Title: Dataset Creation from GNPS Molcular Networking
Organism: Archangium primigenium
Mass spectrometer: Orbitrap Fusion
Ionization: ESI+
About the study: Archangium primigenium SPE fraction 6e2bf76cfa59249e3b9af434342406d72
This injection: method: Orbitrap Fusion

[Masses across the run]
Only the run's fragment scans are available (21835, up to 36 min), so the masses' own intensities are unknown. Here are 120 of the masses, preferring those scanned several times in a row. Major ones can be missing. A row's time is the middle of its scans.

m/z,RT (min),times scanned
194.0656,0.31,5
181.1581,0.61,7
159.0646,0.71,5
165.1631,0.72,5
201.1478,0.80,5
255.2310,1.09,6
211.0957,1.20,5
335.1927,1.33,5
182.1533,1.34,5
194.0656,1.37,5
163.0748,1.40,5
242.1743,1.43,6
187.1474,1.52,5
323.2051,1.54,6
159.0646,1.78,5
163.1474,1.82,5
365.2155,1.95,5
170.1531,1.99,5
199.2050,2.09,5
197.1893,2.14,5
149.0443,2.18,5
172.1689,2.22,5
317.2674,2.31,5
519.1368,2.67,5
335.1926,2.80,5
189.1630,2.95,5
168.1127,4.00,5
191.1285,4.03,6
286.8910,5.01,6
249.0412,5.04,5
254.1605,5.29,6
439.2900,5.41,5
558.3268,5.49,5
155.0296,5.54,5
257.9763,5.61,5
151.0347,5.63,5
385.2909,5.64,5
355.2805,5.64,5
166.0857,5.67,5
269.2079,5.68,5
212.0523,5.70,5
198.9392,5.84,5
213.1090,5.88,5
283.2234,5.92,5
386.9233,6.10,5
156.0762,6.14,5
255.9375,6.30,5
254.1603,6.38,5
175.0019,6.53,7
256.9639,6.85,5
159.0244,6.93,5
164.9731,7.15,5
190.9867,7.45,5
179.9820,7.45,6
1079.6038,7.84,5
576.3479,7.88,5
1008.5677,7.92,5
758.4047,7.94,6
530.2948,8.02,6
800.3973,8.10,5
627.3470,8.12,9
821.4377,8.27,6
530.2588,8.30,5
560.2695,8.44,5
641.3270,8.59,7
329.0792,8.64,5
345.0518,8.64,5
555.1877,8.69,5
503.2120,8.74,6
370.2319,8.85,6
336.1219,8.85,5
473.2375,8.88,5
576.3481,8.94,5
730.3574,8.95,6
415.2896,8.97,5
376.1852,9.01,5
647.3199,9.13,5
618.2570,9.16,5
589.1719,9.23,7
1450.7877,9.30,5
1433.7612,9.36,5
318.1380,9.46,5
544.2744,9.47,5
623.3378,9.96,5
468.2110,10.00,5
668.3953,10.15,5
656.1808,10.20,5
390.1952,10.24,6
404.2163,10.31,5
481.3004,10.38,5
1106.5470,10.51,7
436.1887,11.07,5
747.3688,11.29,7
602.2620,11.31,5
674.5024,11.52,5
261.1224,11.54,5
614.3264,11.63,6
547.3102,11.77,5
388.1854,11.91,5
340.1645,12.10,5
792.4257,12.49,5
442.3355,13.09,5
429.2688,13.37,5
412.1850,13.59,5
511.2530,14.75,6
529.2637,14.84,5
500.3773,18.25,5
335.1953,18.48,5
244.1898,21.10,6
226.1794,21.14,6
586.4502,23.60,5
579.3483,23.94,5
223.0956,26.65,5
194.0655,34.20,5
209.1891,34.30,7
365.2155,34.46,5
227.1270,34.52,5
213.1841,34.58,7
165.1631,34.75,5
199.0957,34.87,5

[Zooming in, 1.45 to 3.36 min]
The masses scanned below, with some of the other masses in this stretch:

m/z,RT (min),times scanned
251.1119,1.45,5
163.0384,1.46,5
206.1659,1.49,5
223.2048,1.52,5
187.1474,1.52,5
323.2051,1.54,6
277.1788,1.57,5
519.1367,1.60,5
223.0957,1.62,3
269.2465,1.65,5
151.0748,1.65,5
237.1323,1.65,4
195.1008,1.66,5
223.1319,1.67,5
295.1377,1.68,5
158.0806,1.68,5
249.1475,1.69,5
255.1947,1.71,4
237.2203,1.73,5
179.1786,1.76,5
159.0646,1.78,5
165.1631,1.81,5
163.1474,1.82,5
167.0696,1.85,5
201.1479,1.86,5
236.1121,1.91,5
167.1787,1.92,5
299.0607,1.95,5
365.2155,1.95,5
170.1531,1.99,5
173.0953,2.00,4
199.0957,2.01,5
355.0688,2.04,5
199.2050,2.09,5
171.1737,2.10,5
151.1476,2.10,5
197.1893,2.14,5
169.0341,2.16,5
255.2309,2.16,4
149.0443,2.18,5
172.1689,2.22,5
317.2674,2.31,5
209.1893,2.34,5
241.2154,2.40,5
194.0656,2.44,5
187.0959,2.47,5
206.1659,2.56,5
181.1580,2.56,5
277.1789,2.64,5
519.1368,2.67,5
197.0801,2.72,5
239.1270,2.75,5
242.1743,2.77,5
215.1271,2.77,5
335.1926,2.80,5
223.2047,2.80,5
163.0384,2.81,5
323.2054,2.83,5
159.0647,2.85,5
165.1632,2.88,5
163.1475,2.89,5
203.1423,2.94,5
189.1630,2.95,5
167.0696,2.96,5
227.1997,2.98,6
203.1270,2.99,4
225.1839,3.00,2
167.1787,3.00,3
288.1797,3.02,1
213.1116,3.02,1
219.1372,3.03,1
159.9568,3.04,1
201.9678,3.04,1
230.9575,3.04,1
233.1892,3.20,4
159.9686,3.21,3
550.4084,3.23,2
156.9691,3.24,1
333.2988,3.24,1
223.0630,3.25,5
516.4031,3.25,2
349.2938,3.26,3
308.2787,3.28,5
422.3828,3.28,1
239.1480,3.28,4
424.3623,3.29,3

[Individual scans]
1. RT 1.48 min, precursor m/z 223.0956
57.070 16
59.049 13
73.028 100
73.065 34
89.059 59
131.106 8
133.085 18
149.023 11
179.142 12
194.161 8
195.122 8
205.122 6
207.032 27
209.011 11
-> Likely formula C12H14O4 ([M+H]+, ion C12H15O4+). (p = 0.98).
Peak formulas, by exact mass: 57.070: C4H9+ | 59.049: C3H7O+ | 73.028: C3H5O2+ | 73.065: C4H9O+ | 89.059: C4H9O2+ | 149.023: C8H5O3+ (C4H10O lost)

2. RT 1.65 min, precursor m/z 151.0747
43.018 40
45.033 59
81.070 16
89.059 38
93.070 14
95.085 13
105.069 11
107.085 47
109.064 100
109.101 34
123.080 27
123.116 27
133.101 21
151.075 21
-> Ion formula C9H11O2+; adduct and structure open. (p = 1.00).
Peak formulas, by exact mass: 43.018: C2H3O+ | 45.033: C2H5O+ | 81.070: C6H9+ (C3H2O2 lost) | 93.070: C7H9+ (C2H2O2 lost) | 95.085: C7H11+ (C2O2 lost) | 105.069: C8H9+ (CH2O2 lost) | 107.085: C8H11+ (CO2 lost) | 109.064: C7H9O+ (C2H2O lost) | 123.080: C8H11O+ (CO lost) | 151.075: C9H11O2+ precursor

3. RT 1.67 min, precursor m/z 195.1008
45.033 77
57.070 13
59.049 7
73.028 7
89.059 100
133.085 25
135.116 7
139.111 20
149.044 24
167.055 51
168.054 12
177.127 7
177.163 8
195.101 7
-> Likely formula C11H14O3 ([M+H]+, ion C11H15O3+). (p = 0.98).
Peak formulas, by exact mass: 45.033: C2H5O+ | 57.070: C4H9+ | 59.049: C3H7O+ | 73.028: C3H5O2+ | 139.111: C9H15O+ (C2O2 lost) | 195.101: C11H15O3+ precursor

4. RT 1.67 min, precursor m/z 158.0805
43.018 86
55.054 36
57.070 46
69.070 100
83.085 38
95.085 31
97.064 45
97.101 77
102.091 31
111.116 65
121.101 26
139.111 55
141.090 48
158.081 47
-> Ion formula C7H12NO3+; adduct and structure open. (p = 0.99).
Peak formulas, by exact mass: 43.018: C2H3O+ | 55.054: C4H7+ | 57.070: C4H9+ | 69.070: C5H9+ (C2H3NO3 lost) | 83.085: C6H11+ (CHNO3 lost) | 97.064: C6H9O+ (CH3NO2 lost) | 102.091: C5H12NO+ (C2O2 lost) | 158.081: C7H12NO3+ precursor

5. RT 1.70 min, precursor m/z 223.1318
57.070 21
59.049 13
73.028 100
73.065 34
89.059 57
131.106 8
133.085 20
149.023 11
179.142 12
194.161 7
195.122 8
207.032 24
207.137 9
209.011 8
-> Likely formula C13H18O3 ([M+H]+, ion C13H19O3+). (p = 0.94).
Peak formulas, by exact mass: 57.070: C4H9+ | 59.049: C3H7O+ | 73.028: C3H5O2+ | 73.065: C4H9O+ | 131.106: C7H15O2+ (C6H4O lost) | 179.142: C12H19O+ (CO2 lost)

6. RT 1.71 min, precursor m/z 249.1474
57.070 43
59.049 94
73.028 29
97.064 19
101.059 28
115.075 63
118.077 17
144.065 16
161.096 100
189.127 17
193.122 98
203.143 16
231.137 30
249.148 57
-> Ion formula C15H21O3+; adduct and structure open. (p = 1.00).
Peak formulas, by exact mass: 57.070: C4H9+ | 59.049: C3H7O+ | 73.028: C3H5O2+ | 97.064: C6H9O+ | 101.059: C5H9O2+ | 115.075: C6H11O2+ | 118.077: C9H10+• | 161.096: C11H13O+ (C4H8O2 lost) | 189.127: C13H17O+ (C2H4O2 lost) | 193.122: C12H17O2+ (C3H4O lost) | 203.143: C14H19O+ (CH2O2 lost) | 231.137: C15H19O2+ (H2O lost) | 249.148: C15H21O3+ precursor

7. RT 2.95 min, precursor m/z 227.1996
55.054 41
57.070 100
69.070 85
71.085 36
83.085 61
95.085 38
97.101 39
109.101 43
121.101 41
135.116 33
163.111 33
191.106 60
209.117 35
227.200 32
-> Tentatively the lipid FA 14:1 (C14H26O2, [M+H]+). (p = 0.55).
Peak formulas, by exact mass: 55.054: C4H7+ | 57.070: C4H9+ | 69.070: C5H9+ | 71.085: C5H11+ | 83.085: C6H11+ | 95.085: C7H11+ | 97.101: C7H13+ | 109.101: C8H13+ | 121.101: C9H13+ | 227.200: C14H27O2+ precursor

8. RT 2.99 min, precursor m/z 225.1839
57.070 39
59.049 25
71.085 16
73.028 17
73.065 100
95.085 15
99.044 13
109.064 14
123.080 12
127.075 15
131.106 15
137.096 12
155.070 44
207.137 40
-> Likely formula C14H24O2 ([M+H]+, ion C14H25O2+). (p = 0.78).
Peak formulas, by exact mass: 57.070: C4H9+ | 59.049: C3H7O+ | 71.085: C5H11+ | 73.028: C3H5O2+ | 73.065: C4H9O+ | 95.085: C7H11+ | 99.044: C5H7O2+ | 109.064: C7H9O+ | 123.080: C8H11O+ | 127.075: C7H11O2+ (C7H14 lost) | 131.106: C7H15O2+ (C7H10 lost) | 137.096: C9H13O+ (C5H12O lost)

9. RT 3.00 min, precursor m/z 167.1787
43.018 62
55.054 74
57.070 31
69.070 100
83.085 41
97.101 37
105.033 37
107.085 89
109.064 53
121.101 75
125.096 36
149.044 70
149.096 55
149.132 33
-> Ion formula C12H23+; adduct and structure open.

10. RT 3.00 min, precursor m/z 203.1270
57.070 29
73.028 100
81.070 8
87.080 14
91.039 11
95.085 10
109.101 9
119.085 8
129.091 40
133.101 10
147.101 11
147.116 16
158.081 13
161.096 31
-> Likely formula C10H18O4 ([M+H]+, ion C10H19O4+). (p = 0.86).
Peak formulas, by exact mass: 57.070: C4H9+ | 73.028: C3H5O2+ | 81.070: C6H9+ | 87.080: C5H11O+ | 91.039: C3H7O3+ | 95.085: C7H11+ | 109.101: C8H13+ (C2H6O4 lost) | 119.085: C9H11+ | 129.091: C7H13O2+ (C3H6O2 lost) | 147.101: C7H15O3+ (C3H4O lost)

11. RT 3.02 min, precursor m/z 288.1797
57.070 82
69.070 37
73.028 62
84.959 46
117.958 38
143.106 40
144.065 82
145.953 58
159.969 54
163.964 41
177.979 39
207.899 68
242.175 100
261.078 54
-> Likely formula C14H25NO5 ([M+H]+, ion C14H26NO5+). Much of the strong signal is not assigned to this ion.

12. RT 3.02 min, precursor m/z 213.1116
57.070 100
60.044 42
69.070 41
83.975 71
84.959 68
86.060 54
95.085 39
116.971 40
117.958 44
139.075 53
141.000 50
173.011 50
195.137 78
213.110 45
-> Tentative composition C11H17O4+. Much of the strong signal is not assigned to this ion.

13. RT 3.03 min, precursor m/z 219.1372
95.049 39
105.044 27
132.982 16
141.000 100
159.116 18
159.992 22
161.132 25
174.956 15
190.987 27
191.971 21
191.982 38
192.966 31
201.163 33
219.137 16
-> Tentative composition C14H19O2+. The call may need more than this one scan.

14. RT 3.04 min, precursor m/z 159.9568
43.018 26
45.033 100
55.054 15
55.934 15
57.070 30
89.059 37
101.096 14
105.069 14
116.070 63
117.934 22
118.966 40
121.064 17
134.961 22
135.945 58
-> No confident formula. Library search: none.

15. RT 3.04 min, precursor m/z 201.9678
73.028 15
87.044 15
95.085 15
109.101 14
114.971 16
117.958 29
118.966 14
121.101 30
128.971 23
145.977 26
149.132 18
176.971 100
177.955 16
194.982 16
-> Likely iron adduct ion: FeC7H7O2Na+. (p = 0.97)

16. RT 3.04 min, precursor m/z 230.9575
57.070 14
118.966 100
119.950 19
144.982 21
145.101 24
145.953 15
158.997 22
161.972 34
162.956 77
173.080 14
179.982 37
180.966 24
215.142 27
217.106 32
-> No confident formula. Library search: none.

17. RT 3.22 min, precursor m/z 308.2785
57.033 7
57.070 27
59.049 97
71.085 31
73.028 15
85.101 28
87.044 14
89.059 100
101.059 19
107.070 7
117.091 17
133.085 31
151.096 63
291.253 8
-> Tentatively 2-[2-(2-decoxyethoxy)ethoxy]ethanol, CCCCCCCCCCOCCOCCOCCO or a related isomer (C16H34O4, [M+NH4]+). (p = 0.51).
Structure candidates for C16H34O4 [M+NH4]+, most likely first: 2-[2-(2-decoxyethoxy)ethoxy]ethanol, CCCCCCCCCCOCCOCCOCCO, p=14% | other, p=86%
Peak formulas, by exact mass: 57.033: C3H5O+ | 57.070: C4H9+ | 59.049: C3H7O+ | 71.085: C5H11+ | 73.028: C3H5O2+ | 85.101: C6H13+ | 87.044: C4H7O2+ | 101.059: C5H9O2+ | 107.070: C4H11O3+ | 117.091: C6H13O2+ | 151.096: C6H15O4+ | 291.253: C16H35O4+ (NH3 lost)

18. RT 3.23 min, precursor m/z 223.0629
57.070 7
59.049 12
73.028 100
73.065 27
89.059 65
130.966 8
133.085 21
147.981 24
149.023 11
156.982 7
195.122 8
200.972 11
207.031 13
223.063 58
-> By mass alone: 133.085 C6H13O3+, 89.059 C4H9O2+, 73.065 C4H9O+, 73.028 C3H5O2+, 59.049 C3H7O+, 57.070 C4H9+. No confident formula. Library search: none.

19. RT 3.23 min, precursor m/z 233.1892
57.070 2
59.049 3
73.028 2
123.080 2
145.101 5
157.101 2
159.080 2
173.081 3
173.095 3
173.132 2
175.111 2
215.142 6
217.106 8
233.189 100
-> Tentative composition C16H25O+. The call may need more than this one scan. (p = 0.84).
Peak formulas, by exact mass: 57.070: C4H9+ | 59.049: C3H7O+ | 123.080: C8H11O+ | 145.101: C11H13+ (C5H12O lost) | 173.132: C13H17+ (C3H8O lost) | 175.111: C12H15O+ (C4H10 lost) | 233.189: C16H25O+ precursor

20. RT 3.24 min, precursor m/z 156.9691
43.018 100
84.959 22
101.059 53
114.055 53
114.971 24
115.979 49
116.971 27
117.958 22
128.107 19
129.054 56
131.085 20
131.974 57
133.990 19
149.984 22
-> Likely iron adduct ion: FeC3H5N2O2+. (p = 0.97)

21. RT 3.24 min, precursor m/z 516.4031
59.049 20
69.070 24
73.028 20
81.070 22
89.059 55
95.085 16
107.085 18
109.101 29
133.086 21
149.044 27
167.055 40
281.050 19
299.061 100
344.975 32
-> By mass alone: 149.044 C5H9O5+, 133.086 C6H13O3+, 109.101 C8H13+, 107.085 C8H11+, 95.085 C7H11+, 89.059 C4H9O2+, 81.070 C6H9+, 73.028 C3H5O2+, 69.070 C5H9+, 59.049 C3H7O+. No confident formula. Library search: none.

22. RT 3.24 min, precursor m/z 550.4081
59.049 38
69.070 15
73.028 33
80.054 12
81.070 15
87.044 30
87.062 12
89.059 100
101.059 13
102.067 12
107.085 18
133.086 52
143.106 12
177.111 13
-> By mass alone: 143.106 C8H15O2+, 133.086 C6H13O3+, 107.085 C8H11+, 101.059 C5H9O2+, 89.059 C4H9O2+, 87.044 C4H7O2+, 81.070 C6H9+, 73.028 C3H5O2+, 69.070 C5H9+, 59.049 C3H7O+. No confident formula. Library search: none.

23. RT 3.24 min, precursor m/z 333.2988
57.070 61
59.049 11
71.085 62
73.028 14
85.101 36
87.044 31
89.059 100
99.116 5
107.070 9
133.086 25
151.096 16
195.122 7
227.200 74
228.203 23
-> Tentatively 2-[2-(2-tridecoxyethoxy)ethoxy]ethanol, CCCCCCCCCCCCCOCCOCCOCCO or a related isomer (C19H40O4, [M+H]+). (p = 0.52).
Structure candidates for C19H40O4 [M+H]+, most likely first: 2-[2-(2-tridecoxyethoxy)ethoxy]ethanol, CCCCCCCCCCCCCOCCOCCOCCO, p=30% | 2-[2-[2-(11-methyldodecoxy)ethoxy]ethoxy]ethanol, CC(C)CCCCCCCCCCOCCOCCOCCO, p=4% | other, p=66%
Peak formulas, by exact mass: 57.070: C4H9+ | 59.049: C3H7O+ | 71.085: C5H11+ | 73.028: C3H5O2+ | 85.101: C6H13+ | 87.044: C4H7O2+ | 99.116: C7H15+ | 107.070: C4H11O3+ | 151.096: C6H15O4+

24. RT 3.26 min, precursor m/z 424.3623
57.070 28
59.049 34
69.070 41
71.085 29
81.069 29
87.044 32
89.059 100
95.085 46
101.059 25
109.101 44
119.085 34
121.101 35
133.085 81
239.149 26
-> Likely Laureth-5, CCCCCCCCCCCCOCCOCCOCCOCCOCCO or a close isomer (C22H46O6, [M+NH4]+). (p = 0.72).
Structure candidates for C22H46O6 [M+NH4]+, most likely first: Laureth-5, CCCCCCCCCCCCOCCOCCOCCOCCOCCO, p=9% | CCCCCCCCCCC(C)OCCOCCOCCOCCOCCO, p=8% | CCCCCCCCCC(CC)OCCOCCOCCOCCOCCO, p=5% | other, p=78%
Peak formulas, by exact mass: 57.070: C4H9+ | 59.049: C3H7O+ | 69.070: C5H9+ | 71.085: C5H11+ | 81.069: C6H9+ | 87.044: C4H7O2+ | 95.085: C7H11+ | 101.059: C5H9O2+ | 109.101: C8H13+ | 119.085: C9H11+ | 121.101: C9H13+ | 239.149: C10H23O6+

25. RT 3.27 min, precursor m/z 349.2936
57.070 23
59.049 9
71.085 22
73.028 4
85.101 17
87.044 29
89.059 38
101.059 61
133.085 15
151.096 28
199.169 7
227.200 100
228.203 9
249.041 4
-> Tentative composition C19H41O5+. (p = 0.84).
Peak formulas, by exact mass: 57.070: C4H9+ | 59.049: C3H7O+ | 71.085: C5H11+ | 73.028: C3H5O2+ | 85.101: C6H13+ | 87.044: C4H7O2+ | 101.059: C5H9O2+ | 151.096: C6H15O4+

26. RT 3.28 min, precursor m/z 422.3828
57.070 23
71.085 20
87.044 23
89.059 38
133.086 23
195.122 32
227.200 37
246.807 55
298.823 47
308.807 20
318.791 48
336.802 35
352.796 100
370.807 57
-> By mass alone: 133.086 C6H13O3+, 89.059 C4H9O2+, 87.044 C4H7O2+, 71.085 C5H11+, 57.070 C4H9+. No confident formula. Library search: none.

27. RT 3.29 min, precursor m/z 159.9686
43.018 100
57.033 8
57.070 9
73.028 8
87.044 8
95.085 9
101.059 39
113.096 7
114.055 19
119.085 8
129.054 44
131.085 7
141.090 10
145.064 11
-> Likely iron adduct ion: FeC3H6NO3+. A better scan would help confirm this. (p = 0.95)

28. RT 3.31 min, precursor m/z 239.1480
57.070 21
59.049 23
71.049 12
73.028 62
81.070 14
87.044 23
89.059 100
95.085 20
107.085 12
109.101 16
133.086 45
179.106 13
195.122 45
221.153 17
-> Tentatively pentaethylene glycol, OCCOCCOCCOCCOCCO or a related isomer (C10H22O6, [M+H]+). (p = 0.55).
Structure candidates for C10H22O6 [M+H]+, most likely first: pentaethylene glycol, OCCOCCOCCOCCOCCO, p=42% | other, p=58%
Peak formulas, by exact mass: 57.070: C4H9+ | 59.049: C3H7O+ | 71.049: C4H7O+ | 73.028: C3H5O2+ | 81.070: C6H9+ | 87.044: C4H7O2+ | 89.059: C4H9O2+ | 95.085: C7H11+ | 107.085: C8H11+ | 109.101: C8H13+ | 133.086: C6H13O3+ | 195.122: C8H19O5+ (C2H4O lost)

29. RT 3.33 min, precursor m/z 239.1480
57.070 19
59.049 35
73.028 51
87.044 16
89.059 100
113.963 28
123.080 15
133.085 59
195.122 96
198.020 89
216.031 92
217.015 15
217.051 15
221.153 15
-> Tentative composition C10H23O6+. (p = 0.81).
Structure candidates for C10H22O6 [M+H]+, most likely first: pentaethylene glycol, OCCOCCOCCOCCOCCO, p=40% | other, p=60%
Peak formulas, by exact mass: 57.070: C4H9+ | 59.049: C3H7O+ | 73.028: C3H5O2+ | 87.044: C4H7O2+ | 89.059: C4H9O2+ | 123.080: C8H11O+ | 133.085: C6H13O3+ | 195.122: C8H19O5+ (C2H4O lost)

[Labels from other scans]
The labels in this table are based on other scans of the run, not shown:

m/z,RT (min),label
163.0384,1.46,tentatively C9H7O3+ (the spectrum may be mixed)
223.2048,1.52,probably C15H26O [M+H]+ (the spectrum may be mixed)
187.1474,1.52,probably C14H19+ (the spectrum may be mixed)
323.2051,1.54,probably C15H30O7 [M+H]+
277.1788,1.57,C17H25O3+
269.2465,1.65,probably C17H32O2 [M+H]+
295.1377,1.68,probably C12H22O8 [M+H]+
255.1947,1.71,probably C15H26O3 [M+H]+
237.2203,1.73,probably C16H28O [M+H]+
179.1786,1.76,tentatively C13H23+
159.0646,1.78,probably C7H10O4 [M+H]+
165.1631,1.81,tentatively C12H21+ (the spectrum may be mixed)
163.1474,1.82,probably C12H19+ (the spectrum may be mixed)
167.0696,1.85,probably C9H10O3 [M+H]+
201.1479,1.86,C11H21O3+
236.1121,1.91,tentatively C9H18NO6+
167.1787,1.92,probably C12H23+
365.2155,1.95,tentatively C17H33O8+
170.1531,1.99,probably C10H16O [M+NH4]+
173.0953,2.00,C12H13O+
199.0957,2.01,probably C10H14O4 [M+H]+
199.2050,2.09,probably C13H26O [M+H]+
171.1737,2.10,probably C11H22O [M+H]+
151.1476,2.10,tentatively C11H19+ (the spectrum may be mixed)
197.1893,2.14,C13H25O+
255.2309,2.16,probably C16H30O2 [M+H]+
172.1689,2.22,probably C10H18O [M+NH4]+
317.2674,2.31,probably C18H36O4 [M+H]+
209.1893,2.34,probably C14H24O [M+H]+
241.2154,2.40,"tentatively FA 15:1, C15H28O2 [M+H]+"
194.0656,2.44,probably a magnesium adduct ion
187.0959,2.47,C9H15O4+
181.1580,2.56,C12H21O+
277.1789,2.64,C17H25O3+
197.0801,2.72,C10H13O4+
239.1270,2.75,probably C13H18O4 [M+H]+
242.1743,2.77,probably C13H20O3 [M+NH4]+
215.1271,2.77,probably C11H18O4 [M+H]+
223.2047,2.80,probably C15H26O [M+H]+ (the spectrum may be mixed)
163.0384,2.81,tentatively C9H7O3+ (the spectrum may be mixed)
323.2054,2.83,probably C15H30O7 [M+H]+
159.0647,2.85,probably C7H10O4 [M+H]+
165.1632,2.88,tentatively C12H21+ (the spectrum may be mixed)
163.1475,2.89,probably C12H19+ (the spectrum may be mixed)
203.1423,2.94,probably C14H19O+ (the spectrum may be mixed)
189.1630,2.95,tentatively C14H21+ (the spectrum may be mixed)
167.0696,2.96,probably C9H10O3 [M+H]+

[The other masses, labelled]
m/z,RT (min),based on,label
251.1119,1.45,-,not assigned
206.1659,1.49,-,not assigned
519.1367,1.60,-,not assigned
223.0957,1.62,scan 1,probably C12H14O4 [M+H]+
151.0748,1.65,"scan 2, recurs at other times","C9H11O2+ (perhaps background, or a peak's tail)"
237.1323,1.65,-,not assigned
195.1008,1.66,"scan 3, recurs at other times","probably C11H14O3 [M+H]+ (perhaps background, or a peak's tail)"
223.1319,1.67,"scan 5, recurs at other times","probably C13H18O3 [M+H]+ (perhaps background, or a peak's tail)"
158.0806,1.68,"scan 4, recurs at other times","C7H12NO3+ (perhaps background, or a peak's tail)"
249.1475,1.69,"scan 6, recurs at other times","C15H21O3+ (perhaps background, or a peak's tail)"
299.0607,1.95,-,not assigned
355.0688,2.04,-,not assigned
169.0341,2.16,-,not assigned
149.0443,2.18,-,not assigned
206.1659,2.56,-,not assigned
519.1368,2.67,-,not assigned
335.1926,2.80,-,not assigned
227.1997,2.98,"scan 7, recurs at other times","tentatively FA 14:1, C14H26O2 [M+H]+ (perhaps background, or a peak's tail)"
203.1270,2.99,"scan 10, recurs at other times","probably C10H18O4 [M+H]+ (perhaps background, or a peak's tail)"
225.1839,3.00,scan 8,probably C14H24O2 [M+H]+
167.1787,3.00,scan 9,probably C12H23+
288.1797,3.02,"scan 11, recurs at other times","probably C14H25NO5 [M+H]+ (the spectrum may be mixed) (perhaps background, or a peak's tail)"
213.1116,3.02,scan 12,tentatively C11H17O4+ (the spectrum may be mixed)
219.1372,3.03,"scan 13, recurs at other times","tentatively C14H19O2+ (perhaps background, or a peak's tail)"
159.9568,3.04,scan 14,not assigned
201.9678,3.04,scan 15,probably an iron adduct ion
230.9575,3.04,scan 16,not assigned
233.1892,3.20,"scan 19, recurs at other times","tentatively C16H25O+ (perhaps background, or a peak's tail)"
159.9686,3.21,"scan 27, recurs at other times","probably an iron adduct ion (perhaps background, or a peak's tail)"
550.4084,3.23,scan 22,not assigned
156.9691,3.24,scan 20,probably an iron adduct ion
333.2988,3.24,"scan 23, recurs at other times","tentatively 2-[2-(2-tridecoxyethoxy)ethoxy]ethanol or an isomer, C19H40O4 [M+H]+, usually a lab contaminant (perhaps background, or a peak's tail)"
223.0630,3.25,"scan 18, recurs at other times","not assigned (perhaps background, or a peak's tail)"
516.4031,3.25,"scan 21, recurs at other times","not assigned (perhaps background, or a peak's tail)"
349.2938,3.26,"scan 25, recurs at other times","tentatively C19H41O5+ (perhaps background, or a peak's tail)"
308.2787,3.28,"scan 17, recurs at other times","tentatively 2-[2-(2-decoxyethoxy)ethoxy]ethanol or an isomer, C16H34O4 [M+NH4]+, usually a lab contaminant (perhaps background, or a peak's tail)"
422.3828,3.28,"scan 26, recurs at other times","not assigned (perhaps background, or a peak's tail)"
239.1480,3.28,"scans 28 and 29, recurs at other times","tentatively pentaethylene glycol or an isomer, C10H22O6 [M+H]+, usually a lab contaminant (perhaps background, or a peak's tail)"
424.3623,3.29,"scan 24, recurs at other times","likely Laureth-5 or an isomer, C22H46O6 [M+NH4]+, usually a lab contaminant (perhaps background, or a peak's tail)"